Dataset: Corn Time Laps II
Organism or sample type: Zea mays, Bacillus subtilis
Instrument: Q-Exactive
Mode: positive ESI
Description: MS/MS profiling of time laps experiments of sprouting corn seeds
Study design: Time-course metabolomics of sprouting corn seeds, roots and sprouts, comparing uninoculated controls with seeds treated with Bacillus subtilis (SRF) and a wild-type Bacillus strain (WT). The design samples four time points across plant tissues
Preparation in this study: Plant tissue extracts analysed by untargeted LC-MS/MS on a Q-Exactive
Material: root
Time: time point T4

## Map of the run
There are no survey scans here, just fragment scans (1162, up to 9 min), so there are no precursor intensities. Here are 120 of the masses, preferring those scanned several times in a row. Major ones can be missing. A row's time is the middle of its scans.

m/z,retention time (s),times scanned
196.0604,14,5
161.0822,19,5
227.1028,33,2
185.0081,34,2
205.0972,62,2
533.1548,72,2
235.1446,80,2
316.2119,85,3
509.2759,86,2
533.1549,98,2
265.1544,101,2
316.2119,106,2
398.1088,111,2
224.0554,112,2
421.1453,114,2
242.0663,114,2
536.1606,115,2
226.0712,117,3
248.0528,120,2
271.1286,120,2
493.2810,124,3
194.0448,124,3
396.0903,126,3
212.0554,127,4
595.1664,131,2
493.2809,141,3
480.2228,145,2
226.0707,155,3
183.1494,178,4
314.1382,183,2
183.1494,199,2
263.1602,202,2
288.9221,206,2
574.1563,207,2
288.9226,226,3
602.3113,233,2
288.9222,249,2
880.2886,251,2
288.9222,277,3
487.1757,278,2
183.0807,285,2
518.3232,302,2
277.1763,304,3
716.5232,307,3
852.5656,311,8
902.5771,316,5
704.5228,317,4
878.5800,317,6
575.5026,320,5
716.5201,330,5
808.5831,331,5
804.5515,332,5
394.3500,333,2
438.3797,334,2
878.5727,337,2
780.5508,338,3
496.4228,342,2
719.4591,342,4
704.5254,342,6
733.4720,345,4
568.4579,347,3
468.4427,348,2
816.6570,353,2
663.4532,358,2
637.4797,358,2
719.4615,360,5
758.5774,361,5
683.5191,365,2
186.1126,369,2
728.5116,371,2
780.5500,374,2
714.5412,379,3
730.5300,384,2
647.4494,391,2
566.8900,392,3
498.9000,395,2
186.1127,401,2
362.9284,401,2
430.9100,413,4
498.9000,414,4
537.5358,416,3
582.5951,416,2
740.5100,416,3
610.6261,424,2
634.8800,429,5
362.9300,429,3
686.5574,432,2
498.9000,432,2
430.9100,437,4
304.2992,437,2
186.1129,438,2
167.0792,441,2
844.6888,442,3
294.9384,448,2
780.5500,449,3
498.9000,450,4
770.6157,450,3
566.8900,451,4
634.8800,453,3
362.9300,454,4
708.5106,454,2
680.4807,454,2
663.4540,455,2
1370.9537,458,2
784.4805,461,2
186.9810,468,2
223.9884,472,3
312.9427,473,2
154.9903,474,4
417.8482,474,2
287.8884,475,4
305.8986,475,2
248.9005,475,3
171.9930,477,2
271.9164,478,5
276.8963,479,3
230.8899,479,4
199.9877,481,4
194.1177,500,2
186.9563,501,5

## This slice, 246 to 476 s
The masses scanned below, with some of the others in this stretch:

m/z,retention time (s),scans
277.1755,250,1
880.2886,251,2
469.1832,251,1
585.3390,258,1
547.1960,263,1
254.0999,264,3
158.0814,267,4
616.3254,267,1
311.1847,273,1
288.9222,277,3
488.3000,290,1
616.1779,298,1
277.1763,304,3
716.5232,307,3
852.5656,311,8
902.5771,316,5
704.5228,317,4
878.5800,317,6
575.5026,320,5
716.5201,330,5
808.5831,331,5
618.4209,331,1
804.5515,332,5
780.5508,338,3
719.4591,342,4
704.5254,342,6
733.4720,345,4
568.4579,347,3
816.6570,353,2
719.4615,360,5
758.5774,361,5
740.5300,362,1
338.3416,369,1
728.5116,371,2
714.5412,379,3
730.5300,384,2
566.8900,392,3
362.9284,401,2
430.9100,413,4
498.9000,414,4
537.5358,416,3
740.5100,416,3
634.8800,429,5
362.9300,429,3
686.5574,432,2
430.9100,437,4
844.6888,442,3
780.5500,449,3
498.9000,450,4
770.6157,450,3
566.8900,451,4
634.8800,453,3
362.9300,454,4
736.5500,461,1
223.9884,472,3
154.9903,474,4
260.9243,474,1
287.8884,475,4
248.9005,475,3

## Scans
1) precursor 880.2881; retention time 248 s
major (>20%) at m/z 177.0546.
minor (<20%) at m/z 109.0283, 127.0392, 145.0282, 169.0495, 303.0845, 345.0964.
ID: [M+NH4]+ of C40H46O21; a weak lead is COc1cc(C=CC(=O)OCC2OC(COC(C)=O)(OC3OC(COC(C)=O)C(O)C(OC(C)=O)C3OC(C)=O)C(OC(=O)C=Cc3ccc(O)c(OC)c3)C2O)ccc1O or something close to it. Likely class: Carboxylic acids and derivatives.
Peak assignments:
  109.0283 C6H5O2+
  127.0392 C6H7O3+
  145.0282 C9H5O2+
  169.0495 C8H9O4+
  177.0546 C10H9O3+
  345.0964 C18H17O7+

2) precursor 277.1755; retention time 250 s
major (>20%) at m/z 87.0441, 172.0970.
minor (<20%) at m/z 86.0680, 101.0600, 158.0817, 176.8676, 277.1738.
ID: Tentative composition C12H25N2O5+.
Peak assignments:
  87.0441 C4H7O2+ (loss of C8H18N2O3)
  158.0817 C7H12NO3+ (loss of C5H13NO2)
  172.0970 C8H14NO3+ (loss of C4H11NO2)
  277.1738 C12H25N2O5+ precursor

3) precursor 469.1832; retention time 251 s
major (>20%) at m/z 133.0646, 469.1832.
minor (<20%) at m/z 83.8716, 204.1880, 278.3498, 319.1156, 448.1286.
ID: Tentative composition C24H30NaO8+.
Peak assignments:
  133.0646 C9H9O+
  319.1156 C15H20NaO6+ (loss of C9H10O2)
  469.1832 C24H30NaO8+ precursor

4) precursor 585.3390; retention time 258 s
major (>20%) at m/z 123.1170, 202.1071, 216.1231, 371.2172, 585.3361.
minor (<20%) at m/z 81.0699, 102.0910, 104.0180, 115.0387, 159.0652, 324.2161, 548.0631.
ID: Tentative composition C29H49N2O10+.
Peak assignments:
  81.0699 C6H9+
  102.0910 C5H12NO+
  115.0387 C5H7O3+
  123.1170 C9H15+
  159.0652 C7H11O4+
  202.1071 C9H16NO4+
  216.1231 C10H18NO4+
  324.2161 C18H30NO4+
  371.2172 C18H31N2O6+
  585.3361 C29H49N2O10+ precursor

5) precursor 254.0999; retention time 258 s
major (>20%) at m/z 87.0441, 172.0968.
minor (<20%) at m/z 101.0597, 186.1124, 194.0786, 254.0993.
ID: [M+Na]+ of C10H17NO5; best candidate, uncertain: 2-[acetyl(2-acetyloxyethyl)amino]ethyl acetate, CC(=O)OCCN(CCOC(C)=O)C(C)=O. Likely class: Carboxylic acids and derivatives.
Candidates for C10H17NO5 [M+Na]+, with the chance of each:
  2-[acetyl(2-acetyloxyethyl)amino]ethyl acetate, CC(=O)OCCN(CCOC(C)=O)C(C)=O 0.65
  something else 0.35
Peak assignments:
  87.0441 C4H7O2+ (loss of C6H10NNaO3)
  101.0597 C5H9O2+ (loss of C5H8NNaO3)
  172.0968 C8H14NO3+ (loss of C2H3NaO2)
  186.1124 C9H16NO3+ (loss of CHNaO2)
  194.0786 C8H13NNaO3+ (loss of C2H4O2)
  254.0993 C10H17NNaO5+ precursor

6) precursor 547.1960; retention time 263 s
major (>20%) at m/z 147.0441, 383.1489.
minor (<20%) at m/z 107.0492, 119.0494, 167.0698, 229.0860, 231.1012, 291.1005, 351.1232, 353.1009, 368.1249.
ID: Ion C31H31O9+, likely [M+H]+ of C31H30O9; structure open.
Peak assignments:
  107.0492 C7H7O+
  119.0494 C8H7O+
  147.0441 C9H7O2+
  167.0698 C9H11O3+
  229.0860 C14H13O3+
  231.1012 C14H15O3+
  291.1005 C19H15O3+
  351.1232 C21H19O5+ (loss of C10H12O4)
  353.1009 C20H17O6+ (loss of C11H14O3)
  383.1489 C22H23O6+ (loss of C9H8O3)

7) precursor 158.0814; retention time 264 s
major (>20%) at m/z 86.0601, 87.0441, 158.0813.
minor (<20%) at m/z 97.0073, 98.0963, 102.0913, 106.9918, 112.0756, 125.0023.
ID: Tentative composition C7H12NO3+.
Peak assignments:
  86.0601 C4H8NO+ (loss of C3H4O2)
  87.0441 C4H7O2+ (loss of C3H5NO)
  102.0913 C5H12NO+ (loss of C2O2)
  112.0756 C6H10NO+ (loss of CH2O2)
  158.0813 C7H12NO3+ precursor

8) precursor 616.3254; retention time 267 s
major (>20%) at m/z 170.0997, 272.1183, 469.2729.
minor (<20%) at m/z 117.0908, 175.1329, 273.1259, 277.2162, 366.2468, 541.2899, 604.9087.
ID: Tentative composition C29H50N3O9S+. This scan alone may not settle the call.
Peak assignments:
  117.0908 C6H13O2+
  170.0997 C9H16NS+
  175.1329 C9H19O3+
  272.1183 C18H14N3+
  273.1259 C12H21N2O3S+
  277.2162 C18H29O2+
  469.2729 C24H41N2O5S+ (loss of C5H9NO4)

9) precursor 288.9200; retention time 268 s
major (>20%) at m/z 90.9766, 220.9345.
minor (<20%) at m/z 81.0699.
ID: Reads as inorganic or metal-containing ion.

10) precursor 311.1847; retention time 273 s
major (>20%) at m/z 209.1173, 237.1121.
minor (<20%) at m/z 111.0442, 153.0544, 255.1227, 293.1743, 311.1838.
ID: Ion C17H27O5+, likely [M+H]+ of C17H26O5; structure open.
Peak assignments:
  153.0544 C8H9O3+ (loss of C9H18O2)
  209.1173 C12H17O3+ (loss of C5H10O2)
  237.1121 C13H17O4+ (loss of C4H10O)
  255.1227 C13H19O5+ (loss of C4H8)
  293.1743 C17H25O4+ (loss of H2O)
  311.1838 C17H27O5+ precursor

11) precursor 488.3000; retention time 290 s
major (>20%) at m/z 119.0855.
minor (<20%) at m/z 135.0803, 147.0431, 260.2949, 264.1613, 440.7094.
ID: Tentative composition C28H42NO6+.
Peak assignments:
  119.0855 C9H11+
  135.0803 C9H11O+
  147.0431 C9H7O2+

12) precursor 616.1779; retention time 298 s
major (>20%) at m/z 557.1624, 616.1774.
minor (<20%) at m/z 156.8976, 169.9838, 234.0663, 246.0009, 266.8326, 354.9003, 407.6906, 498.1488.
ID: Formula candidates: C28H30N3O13+, score 0.14.

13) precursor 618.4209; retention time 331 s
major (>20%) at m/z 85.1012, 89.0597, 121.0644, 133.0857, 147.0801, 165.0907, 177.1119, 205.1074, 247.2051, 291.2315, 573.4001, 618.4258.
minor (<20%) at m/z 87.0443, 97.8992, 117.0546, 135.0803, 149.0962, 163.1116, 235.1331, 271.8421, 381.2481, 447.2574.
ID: Mass differences fit CH3NO to 573.4001. Formula candidates: C32H60NO10+, score 0.68. If C32H60NO10+: assigned ions: 573.4001 C31H57O9+, 447.2574 C22H39O9+, 381.2481 C18H37O8+, 291.2315 C19H31O2+, 247.2051 C17H27O+, 235.1331 C14H19O3+, 205.1074 C9H17O5+, 177.1119 C8H17O4+, 165.0907 C10H13O2+, 163.1116 C11H15O+, 149.0962 C10H13O+, 147.0801 C10H11O+, 135.0803 C9H11O+, 133.0857 C6H13O3+, 121.0644 C8H9O+, 117.0546 C5H9O3+, 89.0597 C4H9O2+, 87.0443 C4H7O2+, 85.1012 C6H13+.

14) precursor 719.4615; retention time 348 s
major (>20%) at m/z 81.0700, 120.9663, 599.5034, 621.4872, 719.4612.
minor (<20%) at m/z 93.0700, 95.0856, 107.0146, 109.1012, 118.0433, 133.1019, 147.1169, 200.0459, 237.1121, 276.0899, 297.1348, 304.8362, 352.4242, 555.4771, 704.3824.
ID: Tentative composition C39H69NaO8P+.
Peak assignments:
  81.0700 C6H9+
  93.0700 C7H9+
  95.0856 C7H11+
  109.1012 C8H13+
  147.1169 C11H15+
  237.1121 C13H17O4+
  599.5034 C37H68NaO4+ (loss of C2HO4P)
  621.4872 C39H66NaO4+ (loss of H3PO4)
  719.4612 C39H69NaO8P+ precursor

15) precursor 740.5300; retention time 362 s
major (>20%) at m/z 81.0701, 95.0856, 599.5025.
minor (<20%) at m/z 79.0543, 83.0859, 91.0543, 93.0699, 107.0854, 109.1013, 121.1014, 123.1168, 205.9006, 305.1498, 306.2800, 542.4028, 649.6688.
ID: Formula candidates: C41H74NO10+, score 0.78; C39H75NNaO10+, score 0.20. If right, neutral C41H73NO10, [M+H]+. If C41H74NO10+: assigned ions: 599.5025 C39H67O4+, 123.1168 C9H15+, 121.1014 C9H13+, 109.1013 C8H13+, 107.0854 C8H11+, 95.0856 C7H11+, 93.0699 C7H9+, 81.0701 C6H9+.

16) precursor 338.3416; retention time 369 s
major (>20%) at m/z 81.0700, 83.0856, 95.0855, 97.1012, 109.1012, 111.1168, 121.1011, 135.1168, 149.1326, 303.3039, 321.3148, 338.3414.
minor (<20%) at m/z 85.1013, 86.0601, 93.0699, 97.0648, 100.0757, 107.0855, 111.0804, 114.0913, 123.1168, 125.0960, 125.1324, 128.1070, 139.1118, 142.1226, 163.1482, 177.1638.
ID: Ion C22H44NO+, likely [M+H]+ of C22H43NO; structure open. Likely class: Fatty Acyls.
Peak assignments:
  81.0700 C6H9+
  83.0856 C6H11+
  85.1013 C6H13+
  86.0601 C4H8NO+
  93.0699 C7H9+
  95.0855 C7H11+
  97.0648 C6H9O+
  97.1012 C7H13+
  100.0757 C5H10NO+
  107.0855 C8H11+
  109.1012 C8H13+
  111.0804 C7H11O+
  111.1168 C8H15+
  114.0913 C6H12NO+
  121.1011 C9H13+
  123.1168 C9H15+
  125.0960 C8H13O+
  125.1324 C9H17+
  128.1070 C7H14NO+
  135.1168 C10H15+
  139.1118 C9H15O+ (loss of C13H29N)
  142.1226 C8H16NO+ (loss of C14H28)
  149.1326 C11H17+
  163.1482 C12H19+
  177.1638 C13H21+
  303.3039 C22H39+ (loss of H2O + NH3)
  321.3148 C22H41O+ (loss of NH3)
  338.3414 C22H44NO+ precursor

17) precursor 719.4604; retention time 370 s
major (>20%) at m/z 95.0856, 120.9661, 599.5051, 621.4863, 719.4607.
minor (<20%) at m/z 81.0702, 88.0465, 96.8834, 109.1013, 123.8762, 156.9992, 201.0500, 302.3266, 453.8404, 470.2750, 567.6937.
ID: Probably PA 36:4, C39H69O8P, as [M+Na]+. This ion alone may not settle the call.
Peak assignments:
  81.0702 C6H9+
  95.0856 C7H11+
  109.1013 C8H13+
  621.4863 C39H66NaO4+ (loss of H3PO4)
  719.4607 C39H69NaO8P+ precursor

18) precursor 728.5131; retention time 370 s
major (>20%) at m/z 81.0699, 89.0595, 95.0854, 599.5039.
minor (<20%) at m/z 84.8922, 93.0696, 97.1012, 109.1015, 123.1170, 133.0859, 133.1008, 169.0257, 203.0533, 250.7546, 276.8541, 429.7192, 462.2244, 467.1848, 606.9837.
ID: Tentative composition C40H73NO8P+. The selected precursor is its M+2 isotope peak.

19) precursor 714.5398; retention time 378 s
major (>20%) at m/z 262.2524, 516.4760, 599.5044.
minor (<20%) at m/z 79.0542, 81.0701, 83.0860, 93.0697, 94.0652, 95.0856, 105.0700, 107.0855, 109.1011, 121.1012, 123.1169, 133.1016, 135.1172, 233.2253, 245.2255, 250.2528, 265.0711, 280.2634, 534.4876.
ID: By mass alone: 121.1012 C9H13+, 107.0855 C8H11+, 95.0856 C7H11+, 93.0697 C7H9+, 83.0860 C6H11+, 81.0701 C6H9+, 79.0542 C6H7+. Formula candidates: C40H77NO7P+, score 0.30.

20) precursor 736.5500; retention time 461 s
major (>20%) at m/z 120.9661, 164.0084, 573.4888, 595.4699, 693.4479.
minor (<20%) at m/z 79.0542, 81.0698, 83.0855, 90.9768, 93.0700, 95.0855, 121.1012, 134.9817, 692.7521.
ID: By mass alone: 95.0855 C7H11+, 81.0698 C6H9+.

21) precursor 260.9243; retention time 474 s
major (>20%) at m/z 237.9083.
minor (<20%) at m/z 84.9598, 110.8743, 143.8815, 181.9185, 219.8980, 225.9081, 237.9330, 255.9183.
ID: Reads as inorganic or metal-containing ion.

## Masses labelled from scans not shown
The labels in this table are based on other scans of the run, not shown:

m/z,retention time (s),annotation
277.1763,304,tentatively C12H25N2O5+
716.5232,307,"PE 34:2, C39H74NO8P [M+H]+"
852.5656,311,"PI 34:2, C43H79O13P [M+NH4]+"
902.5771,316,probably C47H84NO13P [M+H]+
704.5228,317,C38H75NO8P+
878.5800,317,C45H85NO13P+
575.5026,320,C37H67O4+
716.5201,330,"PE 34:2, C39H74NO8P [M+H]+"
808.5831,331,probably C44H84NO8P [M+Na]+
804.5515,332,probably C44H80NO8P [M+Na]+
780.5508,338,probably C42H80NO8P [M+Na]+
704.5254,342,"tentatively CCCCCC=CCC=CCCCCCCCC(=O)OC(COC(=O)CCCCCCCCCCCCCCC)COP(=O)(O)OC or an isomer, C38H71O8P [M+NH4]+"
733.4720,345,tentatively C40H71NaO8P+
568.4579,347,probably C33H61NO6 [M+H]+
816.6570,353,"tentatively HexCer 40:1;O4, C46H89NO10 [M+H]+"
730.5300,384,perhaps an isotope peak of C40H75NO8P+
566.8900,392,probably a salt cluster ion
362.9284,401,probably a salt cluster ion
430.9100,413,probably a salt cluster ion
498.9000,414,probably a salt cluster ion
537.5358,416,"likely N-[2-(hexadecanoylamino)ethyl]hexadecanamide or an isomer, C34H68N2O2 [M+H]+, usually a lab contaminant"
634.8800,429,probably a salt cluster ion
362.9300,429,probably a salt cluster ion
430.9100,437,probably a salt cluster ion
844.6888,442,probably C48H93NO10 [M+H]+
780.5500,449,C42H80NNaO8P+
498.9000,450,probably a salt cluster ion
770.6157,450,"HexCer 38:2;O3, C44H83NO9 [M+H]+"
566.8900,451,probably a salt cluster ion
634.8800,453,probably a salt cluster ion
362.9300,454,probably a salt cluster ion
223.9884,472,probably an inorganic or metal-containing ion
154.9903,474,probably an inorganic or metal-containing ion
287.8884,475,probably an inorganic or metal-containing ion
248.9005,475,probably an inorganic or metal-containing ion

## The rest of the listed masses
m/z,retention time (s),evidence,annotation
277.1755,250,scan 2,tentatively C12H25N2O5+
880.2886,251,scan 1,"tentatively COc1cc(C=CC(=O)OCC2OC(COC(C)=O)(OC3OC(COC(C)=O)C(O)C(OC(C)=O)C3OC(C)=O)C(OC(=O)C=Cc3ccc(O)c(OC)c3)C2O)ccc1O or an isomer, C40H46O21 [M+NH4]+"
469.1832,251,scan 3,tentatively C24H30NaO8+
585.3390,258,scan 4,tentatively C29H49N2O10+
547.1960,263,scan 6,probably C31H30O9 [M+H]+
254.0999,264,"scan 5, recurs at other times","tentatively 2-[acetyl(2-acetyloxyethyl)amino]ethyl acetate, C10H17NO5 [M+Na]+, usually a lab contaminant (perhaps background, or a peak's tail)"
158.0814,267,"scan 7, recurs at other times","tentatively C7H12NO3+ (perhaps background, or a peak's tail)"
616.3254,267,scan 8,tentatively C29H50N3O9S+
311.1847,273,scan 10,probably C17H26O5 [M+H]+
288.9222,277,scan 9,probably an inorganic or metal-containing ion
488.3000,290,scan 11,tentatively C28H42NO6+
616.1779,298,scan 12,not assigned
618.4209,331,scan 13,not assigned
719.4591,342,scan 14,tentatively C39H69NaO8P+
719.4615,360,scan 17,"likely PA 36:4, C39H69O8P [M+Na]+"
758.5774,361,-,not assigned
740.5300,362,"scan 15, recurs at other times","not assigned (perhaps background, or a peak's tail)"
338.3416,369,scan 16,probably C22H43NO [M+H]+
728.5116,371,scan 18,perhaps an isotope peak of C40H73NO8P+
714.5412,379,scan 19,not assigned
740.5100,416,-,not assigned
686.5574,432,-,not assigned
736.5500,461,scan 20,not assigned
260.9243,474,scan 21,probably an inorganic or metal-containing ion